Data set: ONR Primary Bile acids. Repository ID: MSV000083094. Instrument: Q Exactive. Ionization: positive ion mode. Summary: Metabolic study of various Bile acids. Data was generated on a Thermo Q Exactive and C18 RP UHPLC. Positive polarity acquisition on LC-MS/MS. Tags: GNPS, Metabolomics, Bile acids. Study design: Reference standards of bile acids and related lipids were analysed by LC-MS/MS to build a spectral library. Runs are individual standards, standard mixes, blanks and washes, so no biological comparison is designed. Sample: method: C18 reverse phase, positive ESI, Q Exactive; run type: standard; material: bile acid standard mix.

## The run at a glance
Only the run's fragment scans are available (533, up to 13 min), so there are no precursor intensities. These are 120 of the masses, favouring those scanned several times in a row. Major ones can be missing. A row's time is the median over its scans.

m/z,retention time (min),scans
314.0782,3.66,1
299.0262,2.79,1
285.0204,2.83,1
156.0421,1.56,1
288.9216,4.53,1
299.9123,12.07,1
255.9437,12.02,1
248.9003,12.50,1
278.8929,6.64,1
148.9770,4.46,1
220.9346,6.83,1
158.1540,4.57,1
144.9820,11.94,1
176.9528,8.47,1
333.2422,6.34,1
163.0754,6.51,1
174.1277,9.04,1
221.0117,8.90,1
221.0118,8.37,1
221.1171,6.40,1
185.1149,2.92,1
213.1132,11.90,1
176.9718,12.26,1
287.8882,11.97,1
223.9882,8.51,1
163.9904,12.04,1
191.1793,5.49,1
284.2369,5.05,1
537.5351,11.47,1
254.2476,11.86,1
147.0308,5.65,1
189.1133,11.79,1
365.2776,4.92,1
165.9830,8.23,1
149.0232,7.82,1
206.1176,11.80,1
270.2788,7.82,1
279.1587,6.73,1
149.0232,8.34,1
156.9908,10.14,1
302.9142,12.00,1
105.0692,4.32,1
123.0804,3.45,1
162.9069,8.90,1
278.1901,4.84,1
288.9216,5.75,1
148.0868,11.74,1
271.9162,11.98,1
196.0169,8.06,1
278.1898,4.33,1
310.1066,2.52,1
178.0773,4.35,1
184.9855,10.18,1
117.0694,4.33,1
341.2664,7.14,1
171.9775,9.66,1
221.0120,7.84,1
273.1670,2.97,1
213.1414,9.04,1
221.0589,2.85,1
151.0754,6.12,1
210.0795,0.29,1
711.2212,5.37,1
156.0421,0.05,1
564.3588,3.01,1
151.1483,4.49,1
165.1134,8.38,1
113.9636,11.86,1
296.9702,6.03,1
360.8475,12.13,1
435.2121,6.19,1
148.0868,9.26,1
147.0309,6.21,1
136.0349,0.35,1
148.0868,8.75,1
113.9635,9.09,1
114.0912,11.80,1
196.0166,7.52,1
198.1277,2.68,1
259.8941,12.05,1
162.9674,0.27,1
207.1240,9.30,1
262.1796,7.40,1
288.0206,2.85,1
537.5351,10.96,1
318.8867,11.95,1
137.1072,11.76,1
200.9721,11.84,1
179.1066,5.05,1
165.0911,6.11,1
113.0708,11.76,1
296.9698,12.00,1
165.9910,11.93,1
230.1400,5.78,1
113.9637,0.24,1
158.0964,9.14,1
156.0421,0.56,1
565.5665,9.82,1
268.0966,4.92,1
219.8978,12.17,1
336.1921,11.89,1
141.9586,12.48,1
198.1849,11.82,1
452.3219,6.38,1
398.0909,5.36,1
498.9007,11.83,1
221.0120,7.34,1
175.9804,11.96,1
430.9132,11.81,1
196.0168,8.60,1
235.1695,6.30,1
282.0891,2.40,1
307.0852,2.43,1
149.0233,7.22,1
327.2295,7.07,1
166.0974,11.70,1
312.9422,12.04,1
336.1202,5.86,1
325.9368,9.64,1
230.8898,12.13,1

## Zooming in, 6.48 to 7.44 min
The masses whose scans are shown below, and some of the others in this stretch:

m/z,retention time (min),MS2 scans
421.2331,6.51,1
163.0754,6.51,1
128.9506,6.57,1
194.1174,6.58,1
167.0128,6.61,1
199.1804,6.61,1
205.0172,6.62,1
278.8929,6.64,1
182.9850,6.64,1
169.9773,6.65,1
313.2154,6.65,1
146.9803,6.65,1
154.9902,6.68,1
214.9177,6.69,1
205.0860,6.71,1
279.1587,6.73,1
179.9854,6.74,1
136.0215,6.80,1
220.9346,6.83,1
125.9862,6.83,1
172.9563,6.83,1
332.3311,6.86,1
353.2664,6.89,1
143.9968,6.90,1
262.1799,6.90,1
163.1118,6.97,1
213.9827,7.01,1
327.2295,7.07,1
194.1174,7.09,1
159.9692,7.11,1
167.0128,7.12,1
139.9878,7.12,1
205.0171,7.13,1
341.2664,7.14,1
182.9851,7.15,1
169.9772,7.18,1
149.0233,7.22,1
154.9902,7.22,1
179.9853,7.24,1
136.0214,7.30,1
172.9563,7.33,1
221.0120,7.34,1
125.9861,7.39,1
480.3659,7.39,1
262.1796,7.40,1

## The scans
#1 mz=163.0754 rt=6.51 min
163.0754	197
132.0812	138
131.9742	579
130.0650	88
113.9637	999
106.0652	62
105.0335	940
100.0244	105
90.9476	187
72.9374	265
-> The ion is C10H11O2+. Much of the strong signal is not assigned to this ion.

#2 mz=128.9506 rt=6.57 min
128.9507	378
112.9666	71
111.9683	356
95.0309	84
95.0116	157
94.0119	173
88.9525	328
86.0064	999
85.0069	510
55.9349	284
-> Reads as inorganic or metal-containing ion. This scan alone may not settle the call. (p = 0.78)

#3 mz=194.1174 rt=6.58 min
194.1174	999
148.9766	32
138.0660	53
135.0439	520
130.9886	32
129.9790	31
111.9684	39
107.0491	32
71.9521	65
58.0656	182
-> Ion C11H16NO2+, likely [M]+ of C11H16NO2; structure open. (p = 0.80).
Candidates for C11H16NO2 [M]+, with the chance of each:
48% (4-carboxyphenyl)methyl-trimethylazanium, C[N+](C)(C)Cc1ccc(C(=O)O)cc1
3% (3-carboxyphenyl)methyl-trimethylazanium, C[N+](C)(C)Cc1cccc(C(=O)O)c1
49% not listed
Peaks:
194.1174: C11H16NO2+ precursor
135.0439: C8H7O2+
107.0491: C7H7O+
58.0656: C3H8N+

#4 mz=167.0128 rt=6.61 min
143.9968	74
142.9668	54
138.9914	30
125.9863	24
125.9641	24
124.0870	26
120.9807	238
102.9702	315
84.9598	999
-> Reads as inorganic or metal-containing ion. (p = 0.80)

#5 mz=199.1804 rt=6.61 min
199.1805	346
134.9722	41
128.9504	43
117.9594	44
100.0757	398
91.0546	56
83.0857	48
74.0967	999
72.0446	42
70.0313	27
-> Ion C11H23N2O+, likely [M+H]+ of C11H22N2O; structure open. (p = 0.95).
Candidates for C11H22N2O [M+H]+, with the chance of each:
20% 3-cyclohexyl-1,1-diethylurea, CCN(CC)C(=O)NC1CCCCC1
80% not listed
Peaks:
199.1805: C11H23N2O+ precursor
100.0757: C5H10NO+
91.0546: C7H7+
83.0857: C6H11+
74.0967: C4H12N+
72.0446: C3H6NO+

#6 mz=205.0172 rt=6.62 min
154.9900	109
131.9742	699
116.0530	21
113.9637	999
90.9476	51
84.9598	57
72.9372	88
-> Reads as inorganic or metal-containing ion. (p = 0.80)

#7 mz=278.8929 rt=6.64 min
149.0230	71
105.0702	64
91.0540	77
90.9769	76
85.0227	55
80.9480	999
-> Reads as inorganic or metal-containing ion. (p = 0.80)

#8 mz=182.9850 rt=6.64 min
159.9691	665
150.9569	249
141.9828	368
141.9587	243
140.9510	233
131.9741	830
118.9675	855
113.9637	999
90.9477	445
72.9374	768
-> Reads as inorganic or metal-containing ion. (p = 0.80)

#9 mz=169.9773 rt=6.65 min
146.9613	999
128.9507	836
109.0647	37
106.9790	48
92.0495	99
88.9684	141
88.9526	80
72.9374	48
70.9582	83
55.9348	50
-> Reads as inorganic or metal-containing ion. (p = 0.80)

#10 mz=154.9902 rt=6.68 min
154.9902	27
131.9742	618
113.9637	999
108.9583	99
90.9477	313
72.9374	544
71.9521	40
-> Reads as inorganic or metal-containing ion. (p = 0.80)

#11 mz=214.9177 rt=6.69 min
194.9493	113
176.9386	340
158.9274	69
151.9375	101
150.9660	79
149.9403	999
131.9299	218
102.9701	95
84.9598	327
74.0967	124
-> Reads as inorganic or metal-containing ion. (p = 0.80)

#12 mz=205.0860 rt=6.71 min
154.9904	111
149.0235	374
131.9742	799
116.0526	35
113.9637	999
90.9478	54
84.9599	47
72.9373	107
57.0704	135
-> The ion is C12H13O3+. This scan alone may not settle the call. Much of the strong signal is not assigned to this ion.

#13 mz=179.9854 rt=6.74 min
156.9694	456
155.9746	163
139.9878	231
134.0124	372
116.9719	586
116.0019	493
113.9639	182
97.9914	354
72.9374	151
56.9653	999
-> Reads as inorganic or metal-containing ion. (p = 0.80)

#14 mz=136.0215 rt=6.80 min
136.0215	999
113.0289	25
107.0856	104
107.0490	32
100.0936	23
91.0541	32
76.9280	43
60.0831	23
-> Reads as inorganic or metal-containing ion. This scan alone may not settle the call. (p = 0.78)

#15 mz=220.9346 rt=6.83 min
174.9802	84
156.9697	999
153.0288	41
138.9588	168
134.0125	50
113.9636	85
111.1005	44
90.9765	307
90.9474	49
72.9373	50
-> Reads as inorganic or metal-containing ion. (p = 0.80)

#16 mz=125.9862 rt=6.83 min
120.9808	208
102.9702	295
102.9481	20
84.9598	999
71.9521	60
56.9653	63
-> Probably not a sample metabolite as such: calcium adduct ion, CaC3H4NO2+. (p = 0.65)

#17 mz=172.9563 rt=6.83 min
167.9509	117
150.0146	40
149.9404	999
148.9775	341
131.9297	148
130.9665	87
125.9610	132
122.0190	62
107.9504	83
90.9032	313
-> Reads as inorganic or metal-containing ion. (p = 0.80)

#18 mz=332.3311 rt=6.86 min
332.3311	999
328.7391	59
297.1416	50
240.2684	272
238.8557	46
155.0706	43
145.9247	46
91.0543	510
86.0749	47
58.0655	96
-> Formula candidates: C23H42N+ 0.64. Under C23H42N+: assigned ions: 240.2684 C16H34N+, 91.0543 C7H7+, 58.0655 C3H8N+. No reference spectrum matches.

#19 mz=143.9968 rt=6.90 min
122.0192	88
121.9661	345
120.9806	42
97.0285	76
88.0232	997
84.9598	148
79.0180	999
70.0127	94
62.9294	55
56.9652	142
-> Formula: undetermined. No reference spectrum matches.

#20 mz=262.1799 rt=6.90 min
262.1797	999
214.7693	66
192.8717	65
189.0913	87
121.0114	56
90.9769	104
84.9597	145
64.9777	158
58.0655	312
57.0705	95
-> Best ion formula, uncertain: C16H24NO2+. This scan alone may not settle the call.

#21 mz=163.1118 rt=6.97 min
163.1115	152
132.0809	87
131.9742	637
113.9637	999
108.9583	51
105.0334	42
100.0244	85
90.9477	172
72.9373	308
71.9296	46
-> Reads as inorganic or metal-containing ion. (p = 0.80)

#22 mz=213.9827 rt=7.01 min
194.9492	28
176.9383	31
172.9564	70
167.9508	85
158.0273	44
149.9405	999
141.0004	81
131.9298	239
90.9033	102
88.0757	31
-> Reads as inorganic or metal-containing ion. (p = 0.80)

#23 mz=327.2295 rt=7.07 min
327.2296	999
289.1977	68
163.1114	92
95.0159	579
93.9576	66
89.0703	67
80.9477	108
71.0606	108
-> Formula: undetermined. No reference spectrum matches.

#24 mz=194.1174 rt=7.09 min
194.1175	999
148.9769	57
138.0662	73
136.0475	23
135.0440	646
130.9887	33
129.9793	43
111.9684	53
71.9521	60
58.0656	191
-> Ion C11H16NO2+, likely [M]+ of C11H16NO2; structure open. (p = 0.79).
Candidates for C11H16NO2 [M]+, with the chance of each:
48% (4-carboxyphenyl)methyl-trimethylazanium, C[N+](C)(C)Cc1ccc(C(=O)O)cc1
3% (3-carboxyphenyl)methyl-trimethylazanium, C[N+](C)(C)Cc1cccc(C(=O)O)c1
49% not listed
Peaks:
194.1175: C11H16NO2+ precursor
135.0440: C8H7O2+
58.0656: C3H8N+

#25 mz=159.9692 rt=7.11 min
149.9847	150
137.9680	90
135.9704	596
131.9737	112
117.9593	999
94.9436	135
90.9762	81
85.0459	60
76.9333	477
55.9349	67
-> Reads as inorganic or metal-containing ion. (p = 0.80)

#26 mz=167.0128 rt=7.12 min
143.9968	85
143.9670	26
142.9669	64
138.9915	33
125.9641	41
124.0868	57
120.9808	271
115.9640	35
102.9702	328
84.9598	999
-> Reads as inorganic or metal-containing ion. (p = 0.80)

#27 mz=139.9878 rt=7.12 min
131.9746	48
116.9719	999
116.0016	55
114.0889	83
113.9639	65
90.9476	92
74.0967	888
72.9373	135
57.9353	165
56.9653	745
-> Reads as inorganic or metal-containing ion. (p = 0.80)

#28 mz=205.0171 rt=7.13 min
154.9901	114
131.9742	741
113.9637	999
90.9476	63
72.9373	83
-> Reads as inorganic or metal-containing ion. (p = 0.80)

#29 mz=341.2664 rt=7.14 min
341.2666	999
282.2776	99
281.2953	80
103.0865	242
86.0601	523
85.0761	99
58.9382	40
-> The ion is C18H38NaO4+. Another ion of the same compound would help confirm this.

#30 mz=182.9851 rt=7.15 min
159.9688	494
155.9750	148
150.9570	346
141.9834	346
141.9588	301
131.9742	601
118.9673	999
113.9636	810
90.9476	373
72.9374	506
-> Reads as inorganic or metal-containing ion. (p = 0.80)

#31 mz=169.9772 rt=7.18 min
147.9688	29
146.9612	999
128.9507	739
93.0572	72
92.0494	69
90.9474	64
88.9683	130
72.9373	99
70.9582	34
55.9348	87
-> Reads as inorganic or metal-containing ion. (p = 0.80)

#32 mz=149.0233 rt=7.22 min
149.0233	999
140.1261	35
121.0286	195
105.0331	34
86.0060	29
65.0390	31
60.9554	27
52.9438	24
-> The ion is C8H5O3+. (p = 0.98).
Peaks:
149.0233: C8H5O3+ precursor
121.0286: C7H5O2+
105.0331: C7H5O+
65.0390: C5H5+

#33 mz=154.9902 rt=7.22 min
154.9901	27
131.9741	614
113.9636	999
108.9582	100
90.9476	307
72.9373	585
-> Reads as inorganic or metal-containing ion. (p = 0.80)

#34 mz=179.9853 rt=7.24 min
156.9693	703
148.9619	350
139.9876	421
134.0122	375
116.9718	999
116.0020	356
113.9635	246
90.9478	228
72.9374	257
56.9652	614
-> Reads as inorganic or metal-containing ion. (p = 0.80)

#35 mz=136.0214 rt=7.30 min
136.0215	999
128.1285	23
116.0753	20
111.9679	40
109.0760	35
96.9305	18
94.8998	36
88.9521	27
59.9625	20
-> Reads as inorganic or metal-containing ion. (p = 0.80)

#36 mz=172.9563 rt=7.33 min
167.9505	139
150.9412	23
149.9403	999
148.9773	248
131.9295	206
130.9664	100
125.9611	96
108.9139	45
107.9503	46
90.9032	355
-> Reads as inorganic or metal-containing ion. (p = 0.80)

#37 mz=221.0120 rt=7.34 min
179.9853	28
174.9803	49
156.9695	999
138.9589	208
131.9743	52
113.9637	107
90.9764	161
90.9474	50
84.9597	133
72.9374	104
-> Reads as inorganic or metal-containing ion. (p = 0.80)

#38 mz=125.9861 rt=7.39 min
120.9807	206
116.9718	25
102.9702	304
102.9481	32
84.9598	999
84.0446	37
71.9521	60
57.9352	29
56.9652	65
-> Probably not a sample metabolite as such: calcium adduct ion, CaC3H4NO2+. (p = 0.65)

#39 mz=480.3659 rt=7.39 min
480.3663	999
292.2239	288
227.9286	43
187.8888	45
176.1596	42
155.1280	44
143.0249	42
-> Best ion formula, uncertain: C26H51NNaO5+. This scan alone may not settle the call. (p = 0.90).
Peaks:
480.3663: C26H51NNaO5+ precursor
292.2239: C16H31NNaO2+

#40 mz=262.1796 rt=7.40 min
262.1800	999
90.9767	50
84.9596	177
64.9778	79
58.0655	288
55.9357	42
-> Best ion formula, uncertain: C16H24NO2+. This scan alone may not settle the call.

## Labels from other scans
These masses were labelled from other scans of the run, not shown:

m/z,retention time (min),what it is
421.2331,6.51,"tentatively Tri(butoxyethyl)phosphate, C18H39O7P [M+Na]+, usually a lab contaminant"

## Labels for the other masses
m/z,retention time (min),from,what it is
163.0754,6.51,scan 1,probably C10H11O2+ (the spectrum may be mixed)
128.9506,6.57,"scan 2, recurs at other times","probably an inorganic or metal-containing ion (perhaps background, or a peak's tail)"
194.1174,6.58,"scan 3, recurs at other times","probably C11H16NO2 [M]+ (perhaps background, or a peak's tail)"
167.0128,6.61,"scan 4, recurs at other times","probably an inorganic or metal-containing ion (perhaps background, or a peak's tail)"
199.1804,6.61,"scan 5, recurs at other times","probably C11H22N2O [M+H]+ (perhaps background, or a peak's tail)"
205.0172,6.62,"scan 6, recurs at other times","probably an inorganic or metal-containing ion (perhaps background, or a peak's tail)"
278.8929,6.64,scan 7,probably an inorganic or metal-containing ion
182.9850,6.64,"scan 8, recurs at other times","probably an inorganic or metal-containing ion (perhaps background, or a peak's tail)"
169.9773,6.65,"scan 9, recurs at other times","probably an inorganic or metal-containing ion (perhaps background, or a peak's tail)"
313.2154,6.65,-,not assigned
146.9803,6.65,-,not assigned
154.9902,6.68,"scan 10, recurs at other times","probably an inorganic or metal-containing ion (perhaps background, or a peak's tail)"
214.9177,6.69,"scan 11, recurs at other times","probably an inorganic or metal-containing ion (perhaps background, or a peak's tail)"
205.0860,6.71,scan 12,probably C12H13O3+ (the spectrum may be mixed)
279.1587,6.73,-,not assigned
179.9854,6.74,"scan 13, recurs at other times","probably an inorganic or metal-containing ion (perhaps background, or a peak's tail)"
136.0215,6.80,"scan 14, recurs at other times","probably an inorganic or metal-containing ion (perhaps background, or a peak's tail)"
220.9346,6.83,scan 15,probably an inorganic or metal-containing ion
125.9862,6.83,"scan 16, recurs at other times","probably a calcium adduct ion (perhaps background, or a peak's tail)"
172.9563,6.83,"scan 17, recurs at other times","probably an inorganic or metal-containing ion (perhaps background, or a peak's tail)"
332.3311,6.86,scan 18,not assigned
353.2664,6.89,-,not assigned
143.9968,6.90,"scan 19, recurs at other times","not assigned (perhaps background, or a peak's tail)"
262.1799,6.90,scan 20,tentatively C16H24NO2+
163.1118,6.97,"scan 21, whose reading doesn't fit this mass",not assigned
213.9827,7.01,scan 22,probably an inorganic or metal-containing ion
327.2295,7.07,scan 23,not assigned
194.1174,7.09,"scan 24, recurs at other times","probably C11H16NO2 [M]+ (perhaps background, or a peak's tail)"
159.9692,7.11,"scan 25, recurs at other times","probably an inorganic or metal-containing ion (perhaps background, or a peak's tail)"
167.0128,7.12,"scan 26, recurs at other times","probably an inorganic or metal-containing ion (perhaps background, or a peak's tail)"
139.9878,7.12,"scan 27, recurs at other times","probably an inorganic or metal-containing ion (perhaps background, or a peak's tail)"
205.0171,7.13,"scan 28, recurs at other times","probably an inorganic or metal-containing ion (perhaps background, or a peak's tail)"
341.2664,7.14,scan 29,probably C18H38NaO4+
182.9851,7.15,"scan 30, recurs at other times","probably an inorganic or metal-containing ion (perhaps background, or a peak's tail)"
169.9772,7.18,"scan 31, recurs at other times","probably an inorganic or metal-containing ion (perhaps background, or a peak's tail)"
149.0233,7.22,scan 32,C8H5O3+
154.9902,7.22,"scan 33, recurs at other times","probably an inorganic or metal-containing ion (perhaps background, or a peak's tail)"
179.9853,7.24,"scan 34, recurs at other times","probably an inorganic or metal-containing ion (perhaps background, or a peak's tail)"
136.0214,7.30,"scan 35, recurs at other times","probably an inorganic or metal-containing ion (perhaps background, or a peak's tail)"
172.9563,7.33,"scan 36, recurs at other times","probably an inorganic or metal-containing ion (perhaps background, or a peak's tail)"
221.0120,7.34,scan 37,probably an inorganic or metal-containing ion
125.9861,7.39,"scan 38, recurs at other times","probably a calcium adduct ion (perhaps background, or a peak's tail)"
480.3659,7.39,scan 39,tentatively C26H51NNaO5+
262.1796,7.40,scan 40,tentatively C16H24NO2+